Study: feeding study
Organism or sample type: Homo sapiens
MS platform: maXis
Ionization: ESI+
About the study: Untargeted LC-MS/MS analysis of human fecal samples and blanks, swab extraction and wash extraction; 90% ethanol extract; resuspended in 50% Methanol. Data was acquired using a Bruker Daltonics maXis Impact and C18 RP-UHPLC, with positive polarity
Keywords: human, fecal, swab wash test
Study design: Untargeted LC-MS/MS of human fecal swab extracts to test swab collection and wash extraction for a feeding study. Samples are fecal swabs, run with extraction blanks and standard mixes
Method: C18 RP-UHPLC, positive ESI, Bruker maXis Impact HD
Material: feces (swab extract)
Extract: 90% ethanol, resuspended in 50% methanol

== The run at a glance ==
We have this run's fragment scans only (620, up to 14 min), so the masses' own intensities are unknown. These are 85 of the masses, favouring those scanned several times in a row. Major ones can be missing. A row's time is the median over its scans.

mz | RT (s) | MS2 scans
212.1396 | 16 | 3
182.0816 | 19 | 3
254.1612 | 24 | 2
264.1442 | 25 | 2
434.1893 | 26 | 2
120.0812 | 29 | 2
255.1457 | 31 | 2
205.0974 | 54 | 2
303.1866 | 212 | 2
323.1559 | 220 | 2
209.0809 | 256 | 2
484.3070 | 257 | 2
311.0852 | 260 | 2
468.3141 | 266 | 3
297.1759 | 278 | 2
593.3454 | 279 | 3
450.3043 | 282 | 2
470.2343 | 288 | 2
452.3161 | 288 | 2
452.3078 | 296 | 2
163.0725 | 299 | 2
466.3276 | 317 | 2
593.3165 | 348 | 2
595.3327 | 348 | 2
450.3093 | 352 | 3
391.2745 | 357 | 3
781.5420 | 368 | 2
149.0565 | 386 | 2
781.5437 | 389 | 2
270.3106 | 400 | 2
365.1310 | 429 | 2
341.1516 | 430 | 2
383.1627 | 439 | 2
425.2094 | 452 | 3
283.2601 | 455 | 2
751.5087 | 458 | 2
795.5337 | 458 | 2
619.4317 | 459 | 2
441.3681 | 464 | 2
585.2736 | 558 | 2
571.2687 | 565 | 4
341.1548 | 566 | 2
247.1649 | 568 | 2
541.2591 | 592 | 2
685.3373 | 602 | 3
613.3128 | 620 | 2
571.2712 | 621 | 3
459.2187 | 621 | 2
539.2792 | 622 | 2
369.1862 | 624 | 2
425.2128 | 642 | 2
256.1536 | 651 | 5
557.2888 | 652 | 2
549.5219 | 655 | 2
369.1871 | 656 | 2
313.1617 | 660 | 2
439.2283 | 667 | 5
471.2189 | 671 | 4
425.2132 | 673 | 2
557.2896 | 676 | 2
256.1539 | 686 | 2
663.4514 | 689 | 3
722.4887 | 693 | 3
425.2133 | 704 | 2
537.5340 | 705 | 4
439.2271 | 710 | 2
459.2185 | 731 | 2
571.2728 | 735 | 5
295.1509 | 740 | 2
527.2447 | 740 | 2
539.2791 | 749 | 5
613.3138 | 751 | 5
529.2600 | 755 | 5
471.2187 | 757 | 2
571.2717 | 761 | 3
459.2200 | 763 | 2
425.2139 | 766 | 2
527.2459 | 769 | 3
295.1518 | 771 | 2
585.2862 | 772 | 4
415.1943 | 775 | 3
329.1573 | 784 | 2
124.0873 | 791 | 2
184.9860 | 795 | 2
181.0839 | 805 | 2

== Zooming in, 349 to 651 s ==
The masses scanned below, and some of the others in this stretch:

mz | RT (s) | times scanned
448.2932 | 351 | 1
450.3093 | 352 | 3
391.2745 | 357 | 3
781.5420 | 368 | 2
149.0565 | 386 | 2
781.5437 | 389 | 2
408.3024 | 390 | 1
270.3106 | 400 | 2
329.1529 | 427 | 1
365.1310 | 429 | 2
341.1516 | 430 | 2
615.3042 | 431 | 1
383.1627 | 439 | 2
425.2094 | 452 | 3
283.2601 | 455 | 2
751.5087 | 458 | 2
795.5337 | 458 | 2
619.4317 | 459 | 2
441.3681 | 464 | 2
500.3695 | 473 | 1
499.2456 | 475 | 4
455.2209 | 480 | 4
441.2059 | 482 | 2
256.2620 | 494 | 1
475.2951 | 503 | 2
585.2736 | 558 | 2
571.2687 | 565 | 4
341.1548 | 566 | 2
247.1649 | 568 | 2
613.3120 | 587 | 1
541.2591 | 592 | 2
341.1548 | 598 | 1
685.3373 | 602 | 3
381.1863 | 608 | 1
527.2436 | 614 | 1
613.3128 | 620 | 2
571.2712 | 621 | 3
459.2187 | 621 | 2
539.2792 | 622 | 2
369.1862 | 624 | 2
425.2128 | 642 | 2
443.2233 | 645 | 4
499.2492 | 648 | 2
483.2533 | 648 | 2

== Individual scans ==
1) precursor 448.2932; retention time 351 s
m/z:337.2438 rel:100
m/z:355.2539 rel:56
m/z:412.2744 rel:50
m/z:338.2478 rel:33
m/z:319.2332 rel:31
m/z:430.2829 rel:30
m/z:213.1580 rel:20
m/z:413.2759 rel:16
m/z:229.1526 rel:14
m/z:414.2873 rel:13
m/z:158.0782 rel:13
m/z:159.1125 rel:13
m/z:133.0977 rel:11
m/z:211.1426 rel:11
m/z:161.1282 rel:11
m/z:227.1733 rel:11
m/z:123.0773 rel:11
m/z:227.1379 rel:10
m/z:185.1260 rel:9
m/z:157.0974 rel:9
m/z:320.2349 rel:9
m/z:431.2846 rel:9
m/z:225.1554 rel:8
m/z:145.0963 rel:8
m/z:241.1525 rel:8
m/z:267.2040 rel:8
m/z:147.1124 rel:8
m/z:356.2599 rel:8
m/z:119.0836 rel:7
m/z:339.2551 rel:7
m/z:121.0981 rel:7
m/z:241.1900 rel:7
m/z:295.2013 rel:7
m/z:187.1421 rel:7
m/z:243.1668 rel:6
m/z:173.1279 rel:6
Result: Best ion formula, uncertain: C22H42NO8+. This spectrum alone may not be enough to confirm it.

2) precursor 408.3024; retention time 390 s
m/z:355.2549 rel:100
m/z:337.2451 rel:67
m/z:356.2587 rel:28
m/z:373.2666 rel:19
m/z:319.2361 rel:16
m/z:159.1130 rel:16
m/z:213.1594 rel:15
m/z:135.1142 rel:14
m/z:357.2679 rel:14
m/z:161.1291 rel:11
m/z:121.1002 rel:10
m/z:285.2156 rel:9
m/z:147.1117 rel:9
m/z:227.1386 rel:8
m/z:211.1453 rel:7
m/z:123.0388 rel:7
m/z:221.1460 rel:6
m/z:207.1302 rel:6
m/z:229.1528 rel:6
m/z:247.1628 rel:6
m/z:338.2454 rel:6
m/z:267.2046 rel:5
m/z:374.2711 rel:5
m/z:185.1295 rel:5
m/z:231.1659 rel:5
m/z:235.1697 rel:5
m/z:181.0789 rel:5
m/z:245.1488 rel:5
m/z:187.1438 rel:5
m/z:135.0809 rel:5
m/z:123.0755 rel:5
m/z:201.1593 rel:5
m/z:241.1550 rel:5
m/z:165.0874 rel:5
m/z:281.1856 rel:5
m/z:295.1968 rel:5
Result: Precursor loses H2O + NH3 to 373.2666. Small ions: 147.1117 C6H15N2O2+. No formula scored well. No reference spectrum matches.

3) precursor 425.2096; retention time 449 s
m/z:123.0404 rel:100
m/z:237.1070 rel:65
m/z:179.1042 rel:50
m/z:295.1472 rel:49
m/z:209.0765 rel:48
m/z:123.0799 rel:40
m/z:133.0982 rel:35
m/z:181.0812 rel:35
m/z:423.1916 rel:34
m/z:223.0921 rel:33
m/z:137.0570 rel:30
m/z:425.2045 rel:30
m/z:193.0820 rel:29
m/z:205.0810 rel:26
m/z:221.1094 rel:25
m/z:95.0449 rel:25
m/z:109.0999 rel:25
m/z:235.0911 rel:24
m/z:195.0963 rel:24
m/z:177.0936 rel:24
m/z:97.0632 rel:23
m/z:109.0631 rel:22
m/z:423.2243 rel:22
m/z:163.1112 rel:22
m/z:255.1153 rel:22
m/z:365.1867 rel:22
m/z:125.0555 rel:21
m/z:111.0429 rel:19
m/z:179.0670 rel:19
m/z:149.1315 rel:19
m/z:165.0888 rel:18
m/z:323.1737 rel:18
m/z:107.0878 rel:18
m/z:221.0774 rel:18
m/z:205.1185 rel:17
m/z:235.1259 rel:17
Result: Precursor loses C2H4O2 to 365.1867. Ranked ion formulas (unconfirmed): C21H33N2O5S+ 0.09. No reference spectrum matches.

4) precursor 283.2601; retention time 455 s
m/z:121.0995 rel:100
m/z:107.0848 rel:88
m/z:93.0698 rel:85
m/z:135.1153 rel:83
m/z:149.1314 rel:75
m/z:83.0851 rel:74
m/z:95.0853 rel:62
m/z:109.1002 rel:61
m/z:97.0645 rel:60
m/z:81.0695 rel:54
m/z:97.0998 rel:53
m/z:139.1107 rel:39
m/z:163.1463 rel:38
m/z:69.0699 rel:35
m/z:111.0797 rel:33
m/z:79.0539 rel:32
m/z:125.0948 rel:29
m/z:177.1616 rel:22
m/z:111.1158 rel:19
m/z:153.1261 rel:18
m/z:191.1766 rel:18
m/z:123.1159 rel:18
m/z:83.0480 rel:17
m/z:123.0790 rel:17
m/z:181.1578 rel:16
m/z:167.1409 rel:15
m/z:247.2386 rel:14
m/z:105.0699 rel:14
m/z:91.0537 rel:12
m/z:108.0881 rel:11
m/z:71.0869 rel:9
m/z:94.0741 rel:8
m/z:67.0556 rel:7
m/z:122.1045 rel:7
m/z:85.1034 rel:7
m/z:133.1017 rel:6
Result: Likely formula C18H34O2 ([M+H]+, ion C18H35O2+). Likely class: Fatty Acyls.
Annotated peaks:
  67.0556 C5H7+
  69.0699 C5H9+
  71.0869 C5H11+
  79.0539 C6H7+
  81.0695 C6H9+
  83.0480 C5H7O+
  83.0851 C6H11+
  91.0537 C7H7+
  93.0698 C7H9+
  95.0853 C7H11+
  97.0645 C6H9O+
  97.0998 C7H13+
  105.0699 C8H9+
  107.0848 C8H11+
  109.1002 C8H13+
  111.0797 C7H11O+
  111.1158 C8H15+
  121.0995 C9H13+
  123.1159 C9H15+
  125.0948 C8H13O+
  133.1017 C10H13+
  135.1153 C10H15+
  139.1107 C9H15O+
  149.1314 C11H17+
  153.1261 C10H17O+
  181.1578 C12H21O+

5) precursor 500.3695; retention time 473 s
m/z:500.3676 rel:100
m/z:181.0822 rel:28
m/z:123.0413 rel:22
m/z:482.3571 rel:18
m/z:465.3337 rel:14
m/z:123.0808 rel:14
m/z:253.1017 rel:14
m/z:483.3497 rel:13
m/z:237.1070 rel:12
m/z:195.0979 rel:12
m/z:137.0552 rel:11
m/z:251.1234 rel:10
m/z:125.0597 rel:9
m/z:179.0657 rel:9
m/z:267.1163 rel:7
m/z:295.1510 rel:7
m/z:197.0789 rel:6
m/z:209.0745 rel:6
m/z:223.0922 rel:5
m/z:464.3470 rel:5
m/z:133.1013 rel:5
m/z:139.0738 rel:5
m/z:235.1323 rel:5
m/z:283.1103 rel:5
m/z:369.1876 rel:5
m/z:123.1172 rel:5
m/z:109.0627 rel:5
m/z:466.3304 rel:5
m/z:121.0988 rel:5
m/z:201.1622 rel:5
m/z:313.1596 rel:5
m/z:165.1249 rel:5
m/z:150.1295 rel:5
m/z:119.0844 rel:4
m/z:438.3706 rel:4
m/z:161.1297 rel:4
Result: Precursor loses H2O to 482.3571, H2O + NH3 to 465.3337, 2 H2O to 464.3470. Small ions: 123.1172 C9H15+. No formula scored well. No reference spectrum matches.

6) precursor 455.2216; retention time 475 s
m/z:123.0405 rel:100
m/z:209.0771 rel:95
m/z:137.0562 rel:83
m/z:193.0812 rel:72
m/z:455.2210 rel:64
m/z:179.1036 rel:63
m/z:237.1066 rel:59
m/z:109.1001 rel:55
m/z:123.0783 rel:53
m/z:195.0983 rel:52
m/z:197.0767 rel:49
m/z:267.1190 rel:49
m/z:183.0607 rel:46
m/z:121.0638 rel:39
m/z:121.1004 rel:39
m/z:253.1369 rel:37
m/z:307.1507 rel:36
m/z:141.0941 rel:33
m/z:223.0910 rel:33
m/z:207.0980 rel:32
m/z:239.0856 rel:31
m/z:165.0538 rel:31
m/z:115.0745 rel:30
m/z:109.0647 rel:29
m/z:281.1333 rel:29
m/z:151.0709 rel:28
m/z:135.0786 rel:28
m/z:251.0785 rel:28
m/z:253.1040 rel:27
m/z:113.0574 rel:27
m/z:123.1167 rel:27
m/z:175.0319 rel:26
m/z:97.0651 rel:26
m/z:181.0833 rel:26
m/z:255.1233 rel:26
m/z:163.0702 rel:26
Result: Likely formula C21H36O9 ([M+Na]+, ion C21H36NaO9+). This scan alone may not settle the call.
Annotated peaks:
  97.0651 C6H9O+
  109.0647 C7H9O+
  113.0574 C4H10NaO2+
  115.0745 C6H11O2+
  123.1167 C9H15+
  135.0786 C7H12NaO+
  179.1036 C9H16NaO2+
  207.0980 C10H16NaO3+
  251.0785 C9H15O8+
  253.1040 C11H18NaO5+
  267.1190 C12H20NaO5+
  281.1333 C13H22NaO5+
  307.1507 C15H24NaO5+
  455.2210 C21H36NaO9+ (precursor)

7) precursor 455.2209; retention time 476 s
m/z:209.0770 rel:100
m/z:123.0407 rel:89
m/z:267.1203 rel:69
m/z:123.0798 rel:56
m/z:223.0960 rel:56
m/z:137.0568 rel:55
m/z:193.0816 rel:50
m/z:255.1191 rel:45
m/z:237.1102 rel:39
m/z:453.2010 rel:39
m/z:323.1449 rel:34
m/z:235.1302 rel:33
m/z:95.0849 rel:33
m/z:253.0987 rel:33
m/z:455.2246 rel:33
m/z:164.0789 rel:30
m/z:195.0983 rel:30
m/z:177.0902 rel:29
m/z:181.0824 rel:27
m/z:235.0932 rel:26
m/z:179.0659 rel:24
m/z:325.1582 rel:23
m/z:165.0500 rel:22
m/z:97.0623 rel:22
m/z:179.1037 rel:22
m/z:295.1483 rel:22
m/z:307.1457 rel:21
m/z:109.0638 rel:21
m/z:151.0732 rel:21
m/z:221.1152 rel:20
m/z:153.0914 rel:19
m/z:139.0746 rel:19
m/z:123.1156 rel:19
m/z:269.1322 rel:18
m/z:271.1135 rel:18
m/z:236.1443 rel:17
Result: Likely formula C21H36O9 ([M+Na]+, ion C21H36NaO9+). This scan alone may not settle the call.
Annotated peaks:
  95.0849 C7H11+
  97.0623 C4H10NaO+
  151.0732 C7H12NaO2+
  153.0914 C9H13O2+
  179.0659 C8H12NaO3+
  179.1037 C9H16NaO2+
  193.0816 C9H14NaO3+
  235.0932 C11H16NaO4+
  235.1302 C12H20NaO3+
  271.1135 C11H20NaO6+
  323.1449 C15H24NaO6+
  455.2246 C21H36NaO9+ (precursor)

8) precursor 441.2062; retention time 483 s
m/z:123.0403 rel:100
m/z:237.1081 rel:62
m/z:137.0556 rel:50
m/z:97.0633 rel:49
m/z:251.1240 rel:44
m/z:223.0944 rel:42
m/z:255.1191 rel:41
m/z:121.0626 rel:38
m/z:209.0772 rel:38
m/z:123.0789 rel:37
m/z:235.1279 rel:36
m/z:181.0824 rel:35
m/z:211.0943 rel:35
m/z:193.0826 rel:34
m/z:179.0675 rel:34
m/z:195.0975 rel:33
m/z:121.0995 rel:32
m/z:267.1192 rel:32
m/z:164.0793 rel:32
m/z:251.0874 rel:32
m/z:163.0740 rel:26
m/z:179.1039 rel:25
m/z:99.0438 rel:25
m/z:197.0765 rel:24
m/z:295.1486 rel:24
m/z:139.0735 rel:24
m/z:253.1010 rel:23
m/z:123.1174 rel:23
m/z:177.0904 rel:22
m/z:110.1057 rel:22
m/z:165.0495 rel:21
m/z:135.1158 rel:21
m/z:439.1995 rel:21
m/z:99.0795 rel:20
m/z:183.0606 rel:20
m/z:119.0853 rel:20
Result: Likely formula C20H34O9 ([M+Na]+, ion C20H34NaO9+). This scan alone may not settle the call.
Annotated peaks:
  99.0438 C5H7O2+
  99.0795 C6H11O+
  119.0853 C9H11+
  121.0626 C6H10NaO+
  123.1174 C9H15+
  139.0735 C6H12NaO2+
  179.0675 C8H12NaO3+
  179.1039 C9H16NaO2+
  193.0826 C9H14NaO3+
  251.0874 C11H16NaO5+
  251.1240 C12H20NaO4+
  267.1192 C12H20NaO5+
  295.1486 C14H24NaO5+

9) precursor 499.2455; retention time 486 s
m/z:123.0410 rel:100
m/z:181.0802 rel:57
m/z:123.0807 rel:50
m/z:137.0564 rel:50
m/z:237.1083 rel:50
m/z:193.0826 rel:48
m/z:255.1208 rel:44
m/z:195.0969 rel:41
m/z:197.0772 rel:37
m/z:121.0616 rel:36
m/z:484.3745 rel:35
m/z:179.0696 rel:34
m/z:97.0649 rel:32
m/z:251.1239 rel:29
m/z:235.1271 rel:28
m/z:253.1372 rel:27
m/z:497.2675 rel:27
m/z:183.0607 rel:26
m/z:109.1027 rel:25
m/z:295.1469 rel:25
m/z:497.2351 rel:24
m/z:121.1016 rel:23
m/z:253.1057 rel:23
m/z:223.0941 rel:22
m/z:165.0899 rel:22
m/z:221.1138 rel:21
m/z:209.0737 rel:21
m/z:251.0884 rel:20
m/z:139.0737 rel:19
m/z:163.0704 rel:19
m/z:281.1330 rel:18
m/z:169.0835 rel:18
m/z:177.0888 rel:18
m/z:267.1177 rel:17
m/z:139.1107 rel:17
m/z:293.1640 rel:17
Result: Small ions: 121.1016 C9H13+, 109.1027 C8H13+. No formula scored well. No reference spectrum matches.

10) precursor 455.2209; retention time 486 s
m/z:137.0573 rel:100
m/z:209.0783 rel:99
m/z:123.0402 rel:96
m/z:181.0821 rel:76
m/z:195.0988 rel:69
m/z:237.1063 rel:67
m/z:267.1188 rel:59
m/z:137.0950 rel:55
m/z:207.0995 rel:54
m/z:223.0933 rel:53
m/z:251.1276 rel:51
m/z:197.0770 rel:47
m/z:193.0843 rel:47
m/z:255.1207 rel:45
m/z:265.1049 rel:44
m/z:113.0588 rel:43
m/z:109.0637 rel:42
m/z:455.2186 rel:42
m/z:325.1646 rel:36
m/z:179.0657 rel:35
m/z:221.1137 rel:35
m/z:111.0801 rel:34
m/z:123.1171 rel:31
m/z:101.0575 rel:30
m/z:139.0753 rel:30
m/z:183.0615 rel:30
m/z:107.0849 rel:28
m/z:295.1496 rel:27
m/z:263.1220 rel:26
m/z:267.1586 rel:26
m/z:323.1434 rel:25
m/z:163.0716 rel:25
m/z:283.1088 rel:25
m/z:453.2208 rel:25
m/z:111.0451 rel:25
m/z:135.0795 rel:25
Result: Likely formula C21H36O9 ([M+Na]+, ion C21H36NaO9+). This scan alone may not settle the call.
Annotated peaks:
  107.0849 C8H11+
  111.0451 C6H7O2+
  111.0801 C7H11O+
  123.1171 C9H15+
  139.0753 C8H11O2+
  163.0716 C8H12NaO2+
  183.0615 C7H12NaO4+
  221.1137 C11H18NaO3+
  223.0933 C10H16NaO4+
  265.1049 C12H18NaO5+
  267.1188 C12H20NaO5+
  295.1496 C14H24NaO5+
  323.1434 C15H24NaO6+

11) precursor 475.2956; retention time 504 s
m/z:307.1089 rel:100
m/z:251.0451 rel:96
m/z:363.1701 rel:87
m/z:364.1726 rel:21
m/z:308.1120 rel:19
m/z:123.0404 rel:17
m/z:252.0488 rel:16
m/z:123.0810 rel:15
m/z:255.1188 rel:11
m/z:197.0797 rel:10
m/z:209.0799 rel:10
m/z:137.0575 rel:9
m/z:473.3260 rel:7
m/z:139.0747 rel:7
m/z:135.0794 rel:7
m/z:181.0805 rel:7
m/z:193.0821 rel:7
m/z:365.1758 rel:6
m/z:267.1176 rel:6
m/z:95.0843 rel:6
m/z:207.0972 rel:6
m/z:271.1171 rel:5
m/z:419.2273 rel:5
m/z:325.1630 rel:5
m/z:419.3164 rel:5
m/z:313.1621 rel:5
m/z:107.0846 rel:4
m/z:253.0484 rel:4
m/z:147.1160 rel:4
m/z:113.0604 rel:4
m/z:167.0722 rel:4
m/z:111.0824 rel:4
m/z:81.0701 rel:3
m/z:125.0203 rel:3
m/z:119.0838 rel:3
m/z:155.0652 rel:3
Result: [M+H]+ of C28H43O4P; best candidate, uncertain: bis(2,4-ditert-butylphenyl) hydrogen phosphate, CC(C)(C)c1ccc(OP(=O)(O)Oc2ccc(C(C)(C)C)cc2C(C)(C)C)c(C(C)(C)C)c1. Likely class: Organic phosphoric acids and derivatives.
Annotated peaks:
  95.0843 C7H11+
  107.0846 C8H11+
  135.0794 C9H11O+
  147.1160 C11H15+
  251.0451 C12H12O4P+
  307.1089 C16H20O4P+
  363.1701 C20H28O4P+
Possible structures for C28H43O4P [M+H]+ (probability):
  bis(2,4-ditert-butylphenyl) hydrogen phosphate, CC(C)(C)c1ccc(OP(=O)(O)Oc2ccc(C(C)(C)C)cc2C(C)(C)C)c(C(C)(C)C)c1, p=0.67
  other, p=0.33

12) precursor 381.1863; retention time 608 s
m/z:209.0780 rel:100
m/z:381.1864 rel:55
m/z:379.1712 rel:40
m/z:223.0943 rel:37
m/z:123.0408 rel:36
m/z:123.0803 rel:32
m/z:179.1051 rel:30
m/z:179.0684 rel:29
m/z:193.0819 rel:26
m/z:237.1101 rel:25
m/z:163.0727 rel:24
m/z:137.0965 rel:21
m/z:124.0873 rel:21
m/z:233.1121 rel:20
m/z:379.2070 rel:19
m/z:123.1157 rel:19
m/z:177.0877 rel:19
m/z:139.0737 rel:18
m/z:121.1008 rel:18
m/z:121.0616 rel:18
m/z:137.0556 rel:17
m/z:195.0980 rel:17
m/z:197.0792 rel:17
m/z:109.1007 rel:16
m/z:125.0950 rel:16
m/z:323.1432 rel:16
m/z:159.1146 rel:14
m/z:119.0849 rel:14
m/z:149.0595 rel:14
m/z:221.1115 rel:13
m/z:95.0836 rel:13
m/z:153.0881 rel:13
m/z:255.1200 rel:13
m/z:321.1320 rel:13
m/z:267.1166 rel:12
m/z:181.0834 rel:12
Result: Best ion formula, uncertain: C20H29O7+. This spectrum alone may not be enough to confirm it. Some main peaks are unassigned, so the spectrum may be mixed.

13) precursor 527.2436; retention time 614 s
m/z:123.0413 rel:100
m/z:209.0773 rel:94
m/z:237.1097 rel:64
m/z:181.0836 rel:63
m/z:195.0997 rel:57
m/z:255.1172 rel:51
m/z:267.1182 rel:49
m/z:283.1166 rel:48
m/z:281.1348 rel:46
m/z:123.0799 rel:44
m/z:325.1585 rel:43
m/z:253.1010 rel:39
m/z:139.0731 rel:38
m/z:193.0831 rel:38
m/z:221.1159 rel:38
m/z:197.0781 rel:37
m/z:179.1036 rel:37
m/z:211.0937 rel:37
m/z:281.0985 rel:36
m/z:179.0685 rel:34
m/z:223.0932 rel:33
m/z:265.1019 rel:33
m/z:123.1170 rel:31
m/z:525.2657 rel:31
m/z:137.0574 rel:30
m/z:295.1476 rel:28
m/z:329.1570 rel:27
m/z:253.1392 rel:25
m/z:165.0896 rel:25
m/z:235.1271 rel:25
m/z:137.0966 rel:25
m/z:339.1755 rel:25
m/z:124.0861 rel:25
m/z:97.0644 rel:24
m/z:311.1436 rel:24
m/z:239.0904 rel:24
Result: Small ions: 123.1170 C9H15+. No formula scored well. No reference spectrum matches.

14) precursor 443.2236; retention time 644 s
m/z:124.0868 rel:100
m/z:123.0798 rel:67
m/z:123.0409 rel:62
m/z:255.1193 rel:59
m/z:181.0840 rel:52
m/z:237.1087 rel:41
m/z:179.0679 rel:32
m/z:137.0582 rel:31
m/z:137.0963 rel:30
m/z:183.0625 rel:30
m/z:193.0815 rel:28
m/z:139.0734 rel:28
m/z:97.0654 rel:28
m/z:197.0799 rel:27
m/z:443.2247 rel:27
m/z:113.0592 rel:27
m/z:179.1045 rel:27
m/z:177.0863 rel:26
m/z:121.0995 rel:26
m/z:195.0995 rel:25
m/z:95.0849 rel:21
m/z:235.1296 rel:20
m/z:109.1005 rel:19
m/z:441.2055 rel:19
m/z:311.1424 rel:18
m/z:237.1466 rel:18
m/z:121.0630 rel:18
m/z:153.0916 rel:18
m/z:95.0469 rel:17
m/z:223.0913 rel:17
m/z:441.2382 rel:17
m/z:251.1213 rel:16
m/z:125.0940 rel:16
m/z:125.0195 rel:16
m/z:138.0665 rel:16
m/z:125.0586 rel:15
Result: Best ion formula, uncertain: C20H36NaO9+. This scan alone may not settle the call.
Annotated peaks:
  95.0469 C4H8NaO+
  95.0849 C7H11+
  97.0654 C6H9O+
  109.1005 C8H13+
  113.0592 C6H9O2+
  121.0630 C6H10NaO+
  125.0195 C4H6NaO3+
  125.0940 C6H14NaO+
  137.0963 C9H13O+
  139.0734 C6H12NaO2+
  153.0916 C9H13O2+
  179.0679 C8H12NaO3+
  179.1045 C9H16NaO2+
  183.0625 C7H12NaO4+
  193.0815 C9H14NaO3+
  235.1296 C12H20NaO3+
  443.2247 C20H36NaO9+ (precursor)

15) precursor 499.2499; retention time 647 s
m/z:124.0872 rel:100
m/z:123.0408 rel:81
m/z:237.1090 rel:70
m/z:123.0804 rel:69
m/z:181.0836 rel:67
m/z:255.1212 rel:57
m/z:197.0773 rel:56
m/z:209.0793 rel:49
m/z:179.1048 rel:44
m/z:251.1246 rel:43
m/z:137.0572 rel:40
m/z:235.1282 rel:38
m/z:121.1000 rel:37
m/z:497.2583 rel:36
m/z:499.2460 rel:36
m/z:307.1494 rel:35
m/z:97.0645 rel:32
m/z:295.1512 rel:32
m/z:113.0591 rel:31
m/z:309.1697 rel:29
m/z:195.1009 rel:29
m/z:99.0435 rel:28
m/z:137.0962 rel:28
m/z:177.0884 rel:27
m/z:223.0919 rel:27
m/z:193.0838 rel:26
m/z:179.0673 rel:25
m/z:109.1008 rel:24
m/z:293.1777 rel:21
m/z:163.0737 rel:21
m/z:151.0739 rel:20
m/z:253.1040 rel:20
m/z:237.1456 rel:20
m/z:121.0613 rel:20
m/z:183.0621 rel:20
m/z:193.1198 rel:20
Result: Best ion formula, uncertain: C23H40NaO10+.
Annotated peaks:
  97.0645 C6H9O+
  99.0435 C5H7O2+
  109.1008 C8H13+
  113.0591 C6H9O2+
  121.0613 C6H10NaO+
  137.0962 C9H13O+
  177.0884 C9H14NaO2+
  179.0673 C8H12NaO3+
  183.0621 C7H12NaO4+
  193.0838 C9H14NaO3+
  193.1198 C10H18NaO2+
  223.0919 C10H16NaO4+
  235.1282 C12H20NaO3+
  237.1456 C12H22NaO3+
  251.1246 C12H20NaO4+
  253.1040 C11H18NaO5+
  293.1777 C17H25O4+
  307.1494 C15H24NaO5+
  499.2460 C23H40NaO10+ (precursor)

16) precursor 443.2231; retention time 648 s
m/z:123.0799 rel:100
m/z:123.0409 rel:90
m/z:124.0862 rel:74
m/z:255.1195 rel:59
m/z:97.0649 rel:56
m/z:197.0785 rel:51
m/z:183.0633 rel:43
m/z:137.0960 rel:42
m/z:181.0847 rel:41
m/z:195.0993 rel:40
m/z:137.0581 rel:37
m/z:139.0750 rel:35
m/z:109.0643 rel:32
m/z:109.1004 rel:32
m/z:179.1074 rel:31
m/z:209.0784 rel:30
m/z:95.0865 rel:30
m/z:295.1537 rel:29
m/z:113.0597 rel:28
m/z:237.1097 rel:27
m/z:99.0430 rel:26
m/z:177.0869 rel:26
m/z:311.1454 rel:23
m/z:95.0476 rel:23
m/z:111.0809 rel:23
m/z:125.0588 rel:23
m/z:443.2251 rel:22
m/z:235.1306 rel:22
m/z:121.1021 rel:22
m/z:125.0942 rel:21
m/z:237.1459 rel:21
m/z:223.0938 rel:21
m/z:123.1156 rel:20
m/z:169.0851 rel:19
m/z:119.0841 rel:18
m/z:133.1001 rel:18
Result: Small ions: 121.1021 C9H13+, 95.0865 C7H11+. Ranked ion formulas (unconfirmed): C20H36NaO9+ 0.09. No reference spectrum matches.

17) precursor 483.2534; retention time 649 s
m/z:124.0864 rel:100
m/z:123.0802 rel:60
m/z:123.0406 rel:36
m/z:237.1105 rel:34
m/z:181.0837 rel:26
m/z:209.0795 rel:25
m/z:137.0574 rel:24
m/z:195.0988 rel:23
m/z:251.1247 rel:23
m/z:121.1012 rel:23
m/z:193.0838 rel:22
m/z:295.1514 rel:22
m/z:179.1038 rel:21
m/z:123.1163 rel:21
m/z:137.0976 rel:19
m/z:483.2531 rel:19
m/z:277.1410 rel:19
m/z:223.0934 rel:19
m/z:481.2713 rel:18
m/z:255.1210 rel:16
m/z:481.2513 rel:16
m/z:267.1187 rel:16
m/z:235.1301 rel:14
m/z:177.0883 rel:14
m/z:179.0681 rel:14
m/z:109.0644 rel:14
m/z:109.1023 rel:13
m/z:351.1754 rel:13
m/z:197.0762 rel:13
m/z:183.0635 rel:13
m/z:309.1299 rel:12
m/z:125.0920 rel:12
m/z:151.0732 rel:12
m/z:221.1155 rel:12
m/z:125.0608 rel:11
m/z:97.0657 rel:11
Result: Small ions: 137.0976 C9H13O+, 109.1023 C8H13+. No formula scored well. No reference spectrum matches.

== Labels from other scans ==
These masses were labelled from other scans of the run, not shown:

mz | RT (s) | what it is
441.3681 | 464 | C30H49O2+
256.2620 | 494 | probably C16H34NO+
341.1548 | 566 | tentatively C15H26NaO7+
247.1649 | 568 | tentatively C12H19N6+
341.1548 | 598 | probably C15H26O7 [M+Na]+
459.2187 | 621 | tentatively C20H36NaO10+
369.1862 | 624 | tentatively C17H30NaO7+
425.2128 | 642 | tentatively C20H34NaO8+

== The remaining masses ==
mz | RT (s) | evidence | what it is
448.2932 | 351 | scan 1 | tentatively C22H42NO8+
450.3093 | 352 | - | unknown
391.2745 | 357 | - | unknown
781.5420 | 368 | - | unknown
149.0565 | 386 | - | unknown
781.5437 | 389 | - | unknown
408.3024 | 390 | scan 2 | unknown
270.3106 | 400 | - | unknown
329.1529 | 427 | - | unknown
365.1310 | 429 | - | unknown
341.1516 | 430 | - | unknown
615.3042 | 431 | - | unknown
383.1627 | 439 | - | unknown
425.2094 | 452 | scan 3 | unknown
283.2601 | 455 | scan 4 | probably C18H34O2 [M+H]+
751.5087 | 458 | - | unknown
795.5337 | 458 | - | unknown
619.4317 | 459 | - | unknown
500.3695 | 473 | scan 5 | unknown
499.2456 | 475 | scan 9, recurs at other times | unknown (perhaps background, or a peak's tail)
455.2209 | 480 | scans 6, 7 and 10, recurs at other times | probably C21H36O9 [M+Na]+ (perhaps background, or a peak's tail)
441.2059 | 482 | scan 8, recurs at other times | probably C20H34O9 [M+Na]+ (perhaps background, or a peak's tail)
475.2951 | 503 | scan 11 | tentatively bis(2,4-ditert-butylphenyl) hydrogen phosphate, C28H43O4P [M+H]+, usually a lab contaminant
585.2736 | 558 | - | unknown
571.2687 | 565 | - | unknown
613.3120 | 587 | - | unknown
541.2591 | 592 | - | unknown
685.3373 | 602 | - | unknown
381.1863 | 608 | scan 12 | tentatively C20H29O7+ (the spectrum may be mixed)
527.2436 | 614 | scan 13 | unknown
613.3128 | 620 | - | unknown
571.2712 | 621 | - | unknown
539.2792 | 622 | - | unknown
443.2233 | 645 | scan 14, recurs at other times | tentatively C20H36NaO9+ (perhaps background, or a peak's tail)
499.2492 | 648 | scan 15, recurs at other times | tentatively C23H40NaO10+ (perhaps background, or a peak's tail)
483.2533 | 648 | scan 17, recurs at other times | unknown (perhaps background, or a peak's tail)